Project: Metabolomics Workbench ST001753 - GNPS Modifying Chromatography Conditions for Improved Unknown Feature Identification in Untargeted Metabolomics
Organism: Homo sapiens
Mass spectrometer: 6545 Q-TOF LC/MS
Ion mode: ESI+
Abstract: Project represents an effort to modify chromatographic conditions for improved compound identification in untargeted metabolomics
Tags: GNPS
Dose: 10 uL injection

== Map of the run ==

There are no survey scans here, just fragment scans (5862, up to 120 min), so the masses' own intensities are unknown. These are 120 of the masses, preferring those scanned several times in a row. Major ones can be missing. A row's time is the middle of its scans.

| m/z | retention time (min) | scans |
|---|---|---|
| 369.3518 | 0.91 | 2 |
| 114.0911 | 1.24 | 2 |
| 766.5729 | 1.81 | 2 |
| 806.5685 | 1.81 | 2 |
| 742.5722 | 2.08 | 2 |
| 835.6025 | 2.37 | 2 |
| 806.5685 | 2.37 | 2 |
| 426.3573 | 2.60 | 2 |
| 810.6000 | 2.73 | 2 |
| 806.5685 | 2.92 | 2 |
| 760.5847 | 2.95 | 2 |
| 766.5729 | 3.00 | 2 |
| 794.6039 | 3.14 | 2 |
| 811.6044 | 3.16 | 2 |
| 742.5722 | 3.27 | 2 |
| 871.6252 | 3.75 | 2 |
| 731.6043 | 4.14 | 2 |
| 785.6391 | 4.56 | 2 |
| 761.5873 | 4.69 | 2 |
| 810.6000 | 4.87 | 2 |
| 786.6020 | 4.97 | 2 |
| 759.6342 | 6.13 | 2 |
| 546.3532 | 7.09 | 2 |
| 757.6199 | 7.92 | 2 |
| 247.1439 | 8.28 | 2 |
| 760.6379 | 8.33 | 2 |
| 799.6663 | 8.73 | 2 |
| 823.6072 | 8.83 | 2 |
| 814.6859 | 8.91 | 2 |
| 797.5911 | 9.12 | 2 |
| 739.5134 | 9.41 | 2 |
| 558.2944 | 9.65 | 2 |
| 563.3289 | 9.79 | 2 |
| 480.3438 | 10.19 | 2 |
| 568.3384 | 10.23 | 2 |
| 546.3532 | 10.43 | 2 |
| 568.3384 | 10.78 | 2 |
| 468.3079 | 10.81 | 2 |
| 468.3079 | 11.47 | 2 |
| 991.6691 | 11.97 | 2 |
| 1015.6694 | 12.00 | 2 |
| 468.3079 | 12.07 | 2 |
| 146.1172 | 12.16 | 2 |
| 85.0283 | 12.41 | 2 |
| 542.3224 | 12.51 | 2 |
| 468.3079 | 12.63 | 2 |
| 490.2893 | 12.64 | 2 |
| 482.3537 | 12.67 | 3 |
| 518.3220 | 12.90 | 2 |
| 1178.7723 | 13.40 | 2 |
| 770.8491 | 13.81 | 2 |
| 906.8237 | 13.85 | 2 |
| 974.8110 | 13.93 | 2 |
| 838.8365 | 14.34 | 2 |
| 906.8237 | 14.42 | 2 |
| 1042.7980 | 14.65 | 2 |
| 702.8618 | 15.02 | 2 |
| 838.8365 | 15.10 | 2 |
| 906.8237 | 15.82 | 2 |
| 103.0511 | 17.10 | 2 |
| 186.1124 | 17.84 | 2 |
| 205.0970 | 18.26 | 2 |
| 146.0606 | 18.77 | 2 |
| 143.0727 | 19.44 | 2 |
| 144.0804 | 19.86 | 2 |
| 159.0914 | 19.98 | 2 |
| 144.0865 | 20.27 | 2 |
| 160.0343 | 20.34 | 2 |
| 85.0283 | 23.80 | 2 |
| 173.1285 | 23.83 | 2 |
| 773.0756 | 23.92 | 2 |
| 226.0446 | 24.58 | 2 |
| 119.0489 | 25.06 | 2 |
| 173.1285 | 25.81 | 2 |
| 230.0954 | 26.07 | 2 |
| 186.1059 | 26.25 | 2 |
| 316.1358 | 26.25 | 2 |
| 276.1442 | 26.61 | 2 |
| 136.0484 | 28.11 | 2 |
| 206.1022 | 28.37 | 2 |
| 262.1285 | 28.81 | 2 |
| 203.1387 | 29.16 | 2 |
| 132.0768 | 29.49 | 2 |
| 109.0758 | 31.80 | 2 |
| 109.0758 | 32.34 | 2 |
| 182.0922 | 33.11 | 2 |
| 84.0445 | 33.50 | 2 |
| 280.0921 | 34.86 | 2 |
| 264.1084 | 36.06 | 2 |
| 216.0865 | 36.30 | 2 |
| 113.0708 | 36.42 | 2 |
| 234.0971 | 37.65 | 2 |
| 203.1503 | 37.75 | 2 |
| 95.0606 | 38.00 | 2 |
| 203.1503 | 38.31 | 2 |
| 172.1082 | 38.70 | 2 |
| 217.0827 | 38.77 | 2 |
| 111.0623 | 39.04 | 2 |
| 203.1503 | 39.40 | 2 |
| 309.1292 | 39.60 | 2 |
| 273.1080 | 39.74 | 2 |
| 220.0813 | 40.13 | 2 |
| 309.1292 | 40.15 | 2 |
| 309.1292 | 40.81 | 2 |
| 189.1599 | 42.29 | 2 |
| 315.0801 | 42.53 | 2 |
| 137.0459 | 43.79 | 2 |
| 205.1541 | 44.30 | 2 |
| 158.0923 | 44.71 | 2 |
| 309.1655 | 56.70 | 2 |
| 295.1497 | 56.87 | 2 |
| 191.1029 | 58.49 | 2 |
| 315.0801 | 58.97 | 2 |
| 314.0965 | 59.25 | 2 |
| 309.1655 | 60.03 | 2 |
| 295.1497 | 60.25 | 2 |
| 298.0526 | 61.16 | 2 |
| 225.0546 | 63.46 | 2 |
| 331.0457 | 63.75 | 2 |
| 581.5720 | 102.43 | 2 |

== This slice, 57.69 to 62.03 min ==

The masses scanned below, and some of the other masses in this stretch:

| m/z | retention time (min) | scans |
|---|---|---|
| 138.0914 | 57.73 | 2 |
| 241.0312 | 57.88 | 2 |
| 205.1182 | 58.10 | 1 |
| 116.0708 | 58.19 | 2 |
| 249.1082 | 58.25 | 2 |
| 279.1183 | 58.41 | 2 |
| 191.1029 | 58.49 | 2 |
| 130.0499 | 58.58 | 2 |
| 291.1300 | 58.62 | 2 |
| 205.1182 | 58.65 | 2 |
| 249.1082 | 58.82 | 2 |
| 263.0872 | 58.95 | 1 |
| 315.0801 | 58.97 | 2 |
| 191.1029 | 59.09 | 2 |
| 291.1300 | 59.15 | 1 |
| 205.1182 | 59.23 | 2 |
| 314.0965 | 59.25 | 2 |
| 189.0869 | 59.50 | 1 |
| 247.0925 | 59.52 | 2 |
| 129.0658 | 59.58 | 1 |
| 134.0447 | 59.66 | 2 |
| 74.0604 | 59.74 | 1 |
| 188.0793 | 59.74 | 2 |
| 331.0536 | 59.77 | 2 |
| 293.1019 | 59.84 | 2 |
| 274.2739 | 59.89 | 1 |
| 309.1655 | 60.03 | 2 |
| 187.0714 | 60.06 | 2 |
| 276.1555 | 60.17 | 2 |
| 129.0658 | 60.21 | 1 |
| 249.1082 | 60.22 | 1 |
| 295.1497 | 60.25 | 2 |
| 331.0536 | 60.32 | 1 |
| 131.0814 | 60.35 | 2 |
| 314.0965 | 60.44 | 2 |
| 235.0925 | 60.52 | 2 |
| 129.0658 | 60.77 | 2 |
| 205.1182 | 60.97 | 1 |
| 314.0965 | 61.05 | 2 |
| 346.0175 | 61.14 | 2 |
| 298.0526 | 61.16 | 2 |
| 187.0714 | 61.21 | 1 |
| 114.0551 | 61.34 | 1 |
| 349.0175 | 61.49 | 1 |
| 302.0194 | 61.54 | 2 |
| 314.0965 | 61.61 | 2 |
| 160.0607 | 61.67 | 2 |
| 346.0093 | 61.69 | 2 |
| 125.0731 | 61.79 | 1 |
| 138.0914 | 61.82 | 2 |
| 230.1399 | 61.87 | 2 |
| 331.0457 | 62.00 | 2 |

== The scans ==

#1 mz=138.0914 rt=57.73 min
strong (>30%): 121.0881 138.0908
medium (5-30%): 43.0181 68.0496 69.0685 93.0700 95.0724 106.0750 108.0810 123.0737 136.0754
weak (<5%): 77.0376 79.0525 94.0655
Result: Losses from the precursor: CH3NO to 93.0700. Peaks explained: 93.0700 C7H9+, 43.0181 C2H3O+. C8H12NO+; most likely C8H11NO as [M+H]+. No structure assigned.
Ranked candidates: 2,4,6-Trimethylpyridine 1-oxide, Cc1cc(C)[n+]([O-])c(C)c1 as [M+H]+: 25% | 1-hydroxy-2,4,5-trimethylpyridin-1-ium, Cc1cc(C)[n+](O)cc1C as [M]+: 13% | 1-hydroxy-2,3,6-trimethylpyridin-1-ium, Cc1ccc(C)[n+](O)c1C as [M]+: 9% | 1-hydroxy-2,3,4-trimethylpyridin-1-ium, Cc1cc[n+](O)c(C)c1C as [M]+: 7% | 2,3,5-trimethyl-1-oxidopyridin-1-ium, Cc1cc(C)c(C)[n+]([O-])c1 as [M+H]+: 4% | not listed: 42%

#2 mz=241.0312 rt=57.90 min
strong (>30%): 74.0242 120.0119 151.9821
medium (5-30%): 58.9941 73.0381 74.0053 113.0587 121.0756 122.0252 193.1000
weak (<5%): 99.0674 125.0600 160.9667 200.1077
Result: Fragment formulas: 120.0119 C3H6NO2S+, 74.0242 C2H4NO2+, 74.0053 C2H4NS+. [M+H]+, C6H12N2O4S2, O=C(O)C(N)CSSCC(N)C(=O)O, Cystine [level 2]

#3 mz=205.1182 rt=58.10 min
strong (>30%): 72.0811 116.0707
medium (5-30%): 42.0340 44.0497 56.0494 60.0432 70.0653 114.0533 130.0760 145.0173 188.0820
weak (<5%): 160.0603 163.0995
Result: C8H17N2O4+; most likely C8H16N2O4 as [M+H]+. No structure assigned.

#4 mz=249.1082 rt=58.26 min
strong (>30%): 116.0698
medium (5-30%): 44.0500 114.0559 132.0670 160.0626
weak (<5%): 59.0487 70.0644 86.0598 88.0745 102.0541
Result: C9H17N2O6+; most likely C9H16N2O6 as [M+H]+. No structure assigned. Class: Carboxylic acids and derivatives.
Ranked candidates for C9H16N2O6 [M+H]+: 2-[2-[bis(carboxymethyl)amino]ethyl-methylamino]acetic acid, CN(CCN(CC(=O)O)CC(=O)O)CC(=O)O: 39% | CC(NCCN(CC(=O)O)CC(=O)O)C(=O)O (in silico): 3% | not listed: 58%

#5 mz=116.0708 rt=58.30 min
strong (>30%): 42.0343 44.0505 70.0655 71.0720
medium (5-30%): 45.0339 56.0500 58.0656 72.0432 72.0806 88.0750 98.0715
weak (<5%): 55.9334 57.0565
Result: Losses from the precursor: CO2 to 72.0806, CH2O2 to 70.0655, C2H4O2 to 56.0500. Fragment formulas: 70.0655 C4H8N+, 42.0343 C2H4N+. Composition C5H10NO2+; not identified further.

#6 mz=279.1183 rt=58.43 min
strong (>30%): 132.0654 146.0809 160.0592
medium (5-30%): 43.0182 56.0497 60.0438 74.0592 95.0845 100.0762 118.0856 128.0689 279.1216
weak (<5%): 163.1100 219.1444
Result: [M+H]+ of C10H18N2O7, probably Hydroxyethylethylenediaminetriacetic acid, O=C(O)CN(CCO)CCN(CC(=O)O)CC(=O)O.
Ranked candidates for C10H18N2O7 [M+H]+: Hydroxyethylethylenediaminetriacetic acid, O=C(O)CN(CCO)CCN(CC(=O)O)CC(=O)O: 79% | not listed: 21%

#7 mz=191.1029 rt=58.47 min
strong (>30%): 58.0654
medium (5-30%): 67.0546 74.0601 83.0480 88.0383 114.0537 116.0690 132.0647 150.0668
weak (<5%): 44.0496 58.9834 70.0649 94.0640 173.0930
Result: Composition C7H15N2O4+; not identified further. Class: Carboxylic acids and derivatives.

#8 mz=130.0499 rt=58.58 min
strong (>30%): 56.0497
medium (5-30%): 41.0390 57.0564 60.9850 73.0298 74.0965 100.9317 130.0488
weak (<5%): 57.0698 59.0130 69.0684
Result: Composition C5H8NO3+; not identified further. Class: Carboxylic acids and derivatives. May be an in-source fragment.

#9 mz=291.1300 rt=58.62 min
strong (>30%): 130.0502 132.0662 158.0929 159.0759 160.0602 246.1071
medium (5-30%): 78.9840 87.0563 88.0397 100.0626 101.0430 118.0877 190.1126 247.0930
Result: C10H19N4O6+; most likely C10H18N4O6 as [M+H]+. No structure assigned.
Ranked candidates for C10H18N4O6 [M+H]+: NC(=O)CN(CCN(CC(=O)O)CC(=O)O)CC(N)=O: 48% | NC(=O)CN(CCN(CC(N)=O)CC(=O)O)CC(=O)O: 15% | NC(=O)CN(CCN(CNC=O)CC(=O)O)COC=O: 4% | not listed: 33%

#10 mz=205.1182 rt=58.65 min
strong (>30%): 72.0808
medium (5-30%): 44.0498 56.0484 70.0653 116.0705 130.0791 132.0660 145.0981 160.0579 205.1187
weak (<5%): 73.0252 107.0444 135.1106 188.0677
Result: C8H17N2O4+; most likely C8H16N2O4 as [M+H]+. No structure assigned.

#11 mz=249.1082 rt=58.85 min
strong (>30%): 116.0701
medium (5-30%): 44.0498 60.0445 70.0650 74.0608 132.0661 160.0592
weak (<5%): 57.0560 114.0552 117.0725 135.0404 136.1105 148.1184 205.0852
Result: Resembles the [M+H]+ spectrum of EDTA (O=C(O)CN(CCN(CC(=O)O)CC(=O)O)CC(=O)O, m/z 293.0979); the precursor differs by -CO2. (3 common, 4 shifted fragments) Ion C9H17N2O6+, neutral C9H16N2O6. The formula is firmer than the structure.

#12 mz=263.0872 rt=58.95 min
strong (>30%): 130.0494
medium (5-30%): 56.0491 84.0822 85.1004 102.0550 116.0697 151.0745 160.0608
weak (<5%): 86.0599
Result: C9H15N2O7+; most likely C9H14N2O7 as [M+H]+. No structure assigned. Class: Carboxylic acids and derivatives.
Ranked candidates for C9H14N2O7 [M+H]+: O=CN(CCN(CC(=O)O)CC(=O)O)CC(=O)O (in silico): 21% | not listed: 79%

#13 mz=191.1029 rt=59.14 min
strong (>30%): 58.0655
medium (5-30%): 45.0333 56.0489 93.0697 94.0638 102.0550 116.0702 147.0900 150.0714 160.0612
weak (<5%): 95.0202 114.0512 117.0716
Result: C7H15N2O4+; most likely C7H14N2O4 as [M+H]+. No structure assigned.

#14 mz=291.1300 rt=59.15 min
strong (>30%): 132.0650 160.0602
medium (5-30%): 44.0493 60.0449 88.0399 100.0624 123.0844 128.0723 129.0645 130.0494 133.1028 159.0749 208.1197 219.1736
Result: C10H19N4O6+; most likely C10H18N4O6 as [M+H]+. No structure assigned.
Ranked candidates for C10H18N4O6 [M+H]+: NC(=O)CN(CCN(CC(=O)O)CC(=O)O)CC(N)=O: 38% | not listed: 62%

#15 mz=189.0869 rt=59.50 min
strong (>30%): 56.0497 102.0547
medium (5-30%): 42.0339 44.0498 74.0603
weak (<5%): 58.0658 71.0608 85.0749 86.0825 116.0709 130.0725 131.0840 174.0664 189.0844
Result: C7H13N2O4+; most likely C7H12N2O4 as [M+H]+. No structure assigned.
Ranked candidates for C7H12N2O4 [M+H]+: 2-[3-(carboxymethyl)imidazolidin-1-yl]acetic acid, O=C(O)CN1CCN(CC(=O)O)C1: 14% | not listed: 86%

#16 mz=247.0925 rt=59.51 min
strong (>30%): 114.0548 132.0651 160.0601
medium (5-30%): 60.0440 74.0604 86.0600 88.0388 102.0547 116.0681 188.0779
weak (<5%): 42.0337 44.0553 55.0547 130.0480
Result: Assigned ions: 160.0601 C6H10NO4+, 132.0651 C5H10NO3+, 114.0548 C5H8NO2+, 102.0547 C4H8NO2+, 88.0388 C3H6NO2+, 86.0600 C4H8NO+. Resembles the [M+H]+ spectrum of EDTA (O=C(O)CN(CCN(CC(=O)O)CC(=O)O)CC(=O)O, m/z 293.0979); the precursor differs by -CH2O2. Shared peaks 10, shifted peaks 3. Likely C9H14N2O6, observed as [M+H]+. Treat the relationship as a lead only.

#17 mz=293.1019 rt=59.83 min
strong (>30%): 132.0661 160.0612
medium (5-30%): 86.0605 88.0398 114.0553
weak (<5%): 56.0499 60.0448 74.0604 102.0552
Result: Low-mass fragments fit 114.0553 C5H8NO2+, 88.0398 C3H6NO2+, 86.0605 C4H8NO+.

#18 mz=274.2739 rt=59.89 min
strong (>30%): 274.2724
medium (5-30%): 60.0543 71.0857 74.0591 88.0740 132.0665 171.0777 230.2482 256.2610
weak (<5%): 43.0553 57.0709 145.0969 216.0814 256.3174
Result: Composition C16H36NO2+; not identified further.

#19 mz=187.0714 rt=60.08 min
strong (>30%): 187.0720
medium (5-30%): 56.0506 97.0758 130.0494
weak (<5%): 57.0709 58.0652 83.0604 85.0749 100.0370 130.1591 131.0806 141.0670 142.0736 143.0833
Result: Losses from the precursor: CH2O2 to 141.0670. Composition C7H11N2O4+; not identified further. This scan alone may not settle the call.

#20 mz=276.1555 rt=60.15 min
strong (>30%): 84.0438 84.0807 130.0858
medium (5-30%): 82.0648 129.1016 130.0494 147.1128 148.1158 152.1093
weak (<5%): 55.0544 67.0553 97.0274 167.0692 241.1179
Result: C11H21N3O5, [M+H]+: NC(CCCCNC(=O)CCC(N)C(=O)O)C(=O)O or an isomer (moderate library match).

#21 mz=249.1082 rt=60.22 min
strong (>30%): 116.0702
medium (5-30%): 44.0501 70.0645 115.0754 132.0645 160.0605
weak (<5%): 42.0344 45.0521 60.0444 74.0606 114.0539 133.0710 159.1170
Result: C9H17N2O6+; most likely C9H16N2O6 as [M+H]+. No structure assigned.
Ranked candidates for C9H16N2O6 [M+H]+: 2-[2-[bis(carboxymethyl)amino]ethyl-methylamino]acetic acid, CN(CCN(CC(=O)O)CC(=O)O)CC(=O)O: 39% | CC(NCCN(CC(=O)O)CC(=O)O)C(=O)O (in silico): 3% | not listed: 58%

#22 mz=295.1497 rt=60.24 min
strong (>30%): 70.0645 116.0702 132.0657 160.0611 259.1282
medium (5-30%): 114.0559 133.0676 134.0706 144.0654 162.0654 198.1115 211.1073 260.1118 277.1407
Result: Assigned ions: 259.1282 C11H19N2O5+, 132.0657 C5H10NO3+, 116.0702 C5H10NO2+, 70.0645 C4H8N+. C11H23N2O7+; most likely C11H22N2O7 as [M+H]+. No structure assigned. Class: Carboxylic acids and derivatives.

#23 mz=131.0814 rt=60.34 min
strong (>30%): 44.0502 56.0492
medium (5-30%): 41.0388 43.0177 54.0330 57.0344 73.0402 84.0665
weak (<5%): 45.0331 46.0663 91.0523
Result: C5H11N2O2+; most likely C5H10N2O2 as [M+H]+. No structure assigned.
Ranked candidates for C5H10N2O2 [M+H]+: 2-imidazolidin-1-ylacetic acid, O=C(O)CN1CCNC1: 27% | not listed: 73%

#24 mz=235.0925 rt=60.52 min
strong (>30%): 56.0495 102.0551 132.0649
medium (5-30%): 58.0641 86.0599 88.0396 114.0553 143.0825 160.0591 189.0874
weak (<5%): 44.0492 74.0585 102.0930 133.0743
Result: Assigned product ions: 189.0874 C7H13N2O4+, 132.0649 C5H10NO3+, 102.0551 C4H8NO2+, 88.0396 C3H6NO2+, 86.0599 C4H8NO+, 56.0495 C3H6N+. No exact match. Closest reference: EDTA, O=C(O)CN(CCN(CC(=O)O)CC(=O)O)CC(=O)O ([M+H]+ 293.0979), shifted by -58.0055 (-C2H2O2). 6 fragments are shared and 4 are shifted. So [M+H]+ of C8H14N2O6. The formula is firmer than the structure.

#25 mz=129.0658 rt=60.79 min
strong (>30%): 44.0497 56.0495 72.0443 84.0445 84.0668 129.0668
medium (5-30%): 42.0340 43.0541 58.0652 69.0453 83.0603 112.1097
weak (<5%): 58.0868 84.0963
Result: Losses from the precursor: CH3NO to 84.0445, CH2O2 to 83.0603, C2H4O2 to 69.0453. Peaks explained: 56.0495 C3H6N+, 44.0497 C2H6N+. C5H9N2O2+; most likely C5H8N2O2 as [M+H]+. No structure assigned.
Ranked candidates for C5H8N2O2 [M+H]+: 2-(4,5-dihydroimidazol-1-yl)acetic acid, O=C(O)CN1C=NCC1 (in silico): 13% | 1,2,3,6-tetrahydropyrazine-5-carboxylic acid, O=C(O)C1=NCCNC1: 5% | 3-methyl-4,5-dihydroimidazole-4-carboxylic acid, CN1C=NCC1C(=O)O: 4% | 1-methyl-4,5-dihydroimidazole-4-carboxylic acid, CN1C=NC(C(=O)O)C1: 4% | not listed: 74%

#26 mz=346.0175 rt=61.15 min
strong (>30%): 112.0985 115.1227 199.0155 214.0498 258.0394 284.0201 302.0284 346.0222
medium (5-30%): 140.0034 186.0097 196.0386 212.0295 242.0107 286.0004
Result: Losses from the precursor: CO2 to 302.0284. Low-mass fragments fit 115.1227 C6H15N2+.

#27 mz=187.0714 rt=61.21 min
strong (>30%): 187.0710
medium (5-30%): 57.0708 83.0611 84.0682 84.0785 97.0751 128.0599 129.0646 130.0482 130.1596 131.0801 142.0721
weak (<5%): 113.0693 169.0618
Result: Losses from the precursor: H2O to 169.0618. Tentative composition C7H11N2O4+.

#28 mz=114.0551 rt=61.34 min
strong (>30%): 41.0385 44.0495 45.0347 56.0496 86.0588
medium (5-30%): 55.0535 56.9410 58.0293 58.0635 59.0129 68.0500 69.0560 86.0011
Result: Losses from the precursor: CH2O2 to 68.0500. Peaks explained: 56.0496 C3H6N+, 44.0495 C2H6N+, 41.0385 C3H5+. C5H8NO2+; most likely C5H7NO2 as [M+H]+. No structure assigned.

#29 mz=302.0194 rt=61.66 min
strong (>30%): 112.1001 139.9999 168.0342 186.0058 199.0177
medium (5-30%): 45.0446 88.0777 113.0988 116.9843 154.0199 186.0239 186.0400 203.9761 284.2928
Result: No annotation.

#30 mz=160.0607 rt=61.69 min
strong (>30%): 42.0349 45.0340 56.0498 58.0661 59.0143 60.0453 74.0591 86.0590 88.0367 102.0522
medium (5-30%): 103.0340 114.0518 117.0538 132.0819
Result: Losses from the precursor: HNCO to 117.0538, C3H2O3 to 74.0591. Tentative composition C6H10NO4+. May be an in-source fragment.

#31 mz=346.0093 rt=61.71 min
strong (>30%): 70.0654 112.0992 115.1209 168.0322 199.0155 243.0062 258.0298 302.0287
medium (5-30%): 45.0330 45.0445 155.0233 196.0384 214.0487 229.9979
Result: Low-mass fragments fit 70.0654 C4H8N+, 45.0330 C2H5O+.

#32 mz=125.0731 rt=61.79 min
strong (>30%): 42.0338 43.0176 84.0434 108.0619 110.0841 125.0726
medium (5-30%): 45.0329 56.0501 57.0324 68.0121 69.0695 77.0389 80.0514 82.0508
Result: Low-mass fragments fit 77.0389 C6H5+, 56.0501 C3H6N+.

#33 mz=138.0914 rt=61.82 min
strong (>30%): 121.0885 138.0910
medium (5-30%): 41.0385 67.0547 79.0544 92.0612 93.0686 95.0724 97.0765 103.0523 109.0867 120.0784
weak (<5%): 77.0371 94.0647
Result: Assigned ions: 79.0544 C6H7+, 67.0547 C5H7+, 41.0385 C3H5+. C8H12NO+; most likely C8H11NO as [M+H]+. No structure assigned.
Ranked candidates: 2,4,6-Trimethylpyridine 1-oxide, Cc1cc(C)[n+]([O-])c(C)c1 as [M+H]+: 25% | 1-hydroxy-2,4,5-trimethylpyridin-1-ium, Cc1cc(C)[n+](O)cc1C as [M]+: 13% | 1-hydroxy-2,3,6-trimethylpyridin-1-ium, Cc1ccc(C)[n+](O)c1C as [M]+: 9% | 1-hydroxy-2,3,4-trimethylpyridin-1-ium, Cc1cc[n+](O)c(C)c1C as [M]+: 7% | 2,3,5-trimethyl-1-oxidopyridin-1-ium, Cc1cc(C)c(C)[n+]([O-])c1 as [M+H]+: 4% | not listed: 42%

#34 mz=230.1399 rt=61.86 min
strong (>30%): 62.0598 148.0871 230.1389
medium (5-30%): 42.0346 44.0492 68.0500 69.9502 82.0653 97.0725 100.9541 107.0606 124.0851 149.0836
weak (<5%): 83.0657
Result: C12H16N5+; most likely C12H15N5 as [M+H]+. No structure assigned. Class: Diazines. This scan alone may not settle the call.
Ranked candidates for C12H15N5 [M+H]+: Cc1cc(C)nc(Nc2nc(C)cc(C)n2)n1: 28% | Cc1cc(Nc2cc(C)nc(C)n2)nc(C)n1: 20% | not listed: 52%

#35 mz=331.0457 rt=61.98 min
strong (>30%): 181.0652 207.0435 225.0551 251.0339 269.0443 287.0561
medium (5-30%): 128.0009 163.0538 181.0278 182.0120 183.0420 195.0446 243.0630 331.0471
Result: Likely calcium adduct ion: CaC10H15N2O8+.

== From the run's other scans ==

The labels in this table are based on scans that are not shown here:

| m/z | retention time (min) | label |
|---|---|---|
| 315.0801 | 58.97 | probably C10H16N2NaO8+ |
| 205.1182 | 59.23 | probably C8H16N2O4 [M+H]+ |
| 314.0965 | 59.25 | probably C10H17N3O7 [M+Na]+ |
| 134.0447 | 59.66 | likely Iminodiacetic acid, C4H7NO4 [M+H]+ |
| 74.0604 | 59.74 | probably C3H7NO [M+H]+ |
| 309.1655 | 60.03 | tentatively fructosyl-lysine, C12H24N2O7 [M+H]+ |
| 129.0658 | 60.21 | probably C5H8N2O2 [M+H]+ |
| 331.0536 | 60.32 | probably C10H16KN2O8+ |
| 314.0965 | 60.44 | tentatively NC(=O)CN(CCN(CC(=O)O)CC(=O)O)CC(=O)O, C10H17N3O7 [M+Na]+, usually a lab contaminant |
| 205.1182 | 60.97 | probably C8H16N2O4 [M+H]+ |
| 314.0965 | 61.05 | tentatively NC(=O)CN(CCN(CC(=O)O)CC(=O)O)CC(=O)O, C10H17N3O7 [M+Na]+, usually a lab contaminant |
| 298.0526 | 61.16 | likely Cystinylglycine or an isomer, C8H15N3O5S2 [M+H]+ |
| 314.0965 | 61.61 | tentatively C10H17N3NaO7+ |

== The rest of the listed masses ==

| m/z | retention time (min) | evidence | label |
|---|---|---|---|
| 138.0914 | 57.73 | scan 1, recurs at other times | probably C8H11NO [M+H]+ (perhaps background, or a peak's tail) |
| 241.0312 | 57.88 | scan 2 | putatively Cystine, C6H12N2O4S2 [M+H]+ |
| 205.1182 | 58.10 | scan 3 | probably C8H16N2O4 [M+H]+ |
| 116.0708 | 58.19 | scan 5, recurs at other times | C5H10NO2+ (perhaps background, or a peak's tail) |
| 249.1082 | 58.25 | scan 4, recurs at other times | probably C9H16N2O6 [M+H]+ (perhaps background, or a peak's tail) |
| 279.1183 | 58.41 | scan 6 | likely Hydroxyethylethylenediaminetriacetic acid, C10H18N2O7 [M+H]+, usually a lab contaminant |
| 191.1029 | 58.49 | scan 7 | C7H15N2O4+ |
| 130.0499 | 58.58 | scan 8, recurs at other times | C5H8NO3+ (perhaps background, or a peak's tail) |
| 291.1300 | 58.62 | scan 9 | probably C10H18N4O6 [M+H]+ |
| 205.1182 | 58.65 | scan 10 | probably C8H16N2O4 [M+H]+ |
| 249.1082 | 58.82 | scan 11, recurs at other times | probably C9H16N2O6 [M+H]+ (perhaps background, or a peak's tail) |
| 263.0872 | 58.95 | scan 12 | probably C9H14N2O7 [M+H]+ |
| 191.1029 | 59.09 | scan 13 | probably C7H14N2O4 [M+H]+ |
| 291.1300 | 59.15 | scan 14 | probably C10H18N4O6 [M+H]+ |
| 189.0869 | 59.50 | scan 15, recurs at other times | probably C7H12N2O4 [M+H]+ (perhaps background, or a peak's tail) |
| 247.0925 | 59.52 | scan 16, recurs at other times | probably C9H14N2O6 [M+H]+ (perhaps background, or a peak's tail) |
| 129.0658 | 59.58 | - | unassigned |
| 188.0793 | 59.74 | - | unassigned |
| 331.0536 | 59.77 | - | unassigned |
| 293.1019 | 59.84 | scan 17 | unassigned |
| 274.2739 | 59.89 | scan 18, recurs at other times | probably C16H36NO2+ (perhaps background, or a peak's tail) |
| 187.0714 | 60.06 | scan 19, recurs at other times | probably C7H11N2O4+ (perhaps background, or a peak's tail) |
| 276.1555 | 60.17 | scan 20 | tentatively NC(CCCCNC(=O)CCC(N)C(=O)O)C(=O)O or an isomer, C11H21N3O5 [M+H]+ |
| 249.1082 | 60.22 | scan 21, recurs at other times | probably C9H16N2O6 [M+H]+ (perhaps background, or a peak's tail) |
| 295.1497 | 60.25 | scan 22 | probably C11H22N2O7 [M+H]+ |
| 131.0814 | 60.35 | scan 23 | probably C5H10N2O2 [M+H]+ |
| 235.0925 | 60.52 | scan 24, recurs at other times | probably C8H14N2O6 [M+H]+ (perhaps background, or a peak's tail) |
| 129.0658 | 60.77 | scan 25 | probably C5H8N2O2 [M+H]+ |
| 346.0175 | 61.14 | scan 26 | unassigned |
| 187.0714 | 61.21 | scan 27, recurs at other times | tentatively C7H11N2O4+ (perhaps background, or a peak's tail) |
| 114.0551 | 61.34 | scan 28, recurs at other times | probably C5H7NO2 [M+H]+ (perhaps background, or a peak's tail) |
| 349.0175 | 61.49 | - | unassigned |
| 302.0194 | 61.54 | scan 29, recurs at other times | unassigned (perhaps background, or a peak's tail) |
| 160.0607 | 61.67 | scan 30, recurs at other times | tentatively C6H10NO4+ (perhaps background, or a peak's tail) |
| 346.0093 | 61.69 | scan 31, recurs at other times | unassigned (perhaps background, or a peak's tail) |
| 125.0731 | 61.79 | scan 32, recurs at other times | unassigned (perhaps background, or a peak's tail) |
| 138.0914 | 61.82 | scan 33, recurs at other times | probably C8H11NO [M+H]+ (perhaps background, or a peak's tail) |
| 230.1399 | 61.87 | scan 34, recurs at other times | probably C12H15N5 [M+H]+ (perhaps background, or a peak's tail) |
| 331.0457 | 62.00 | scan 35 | probably a calcium adduct ion |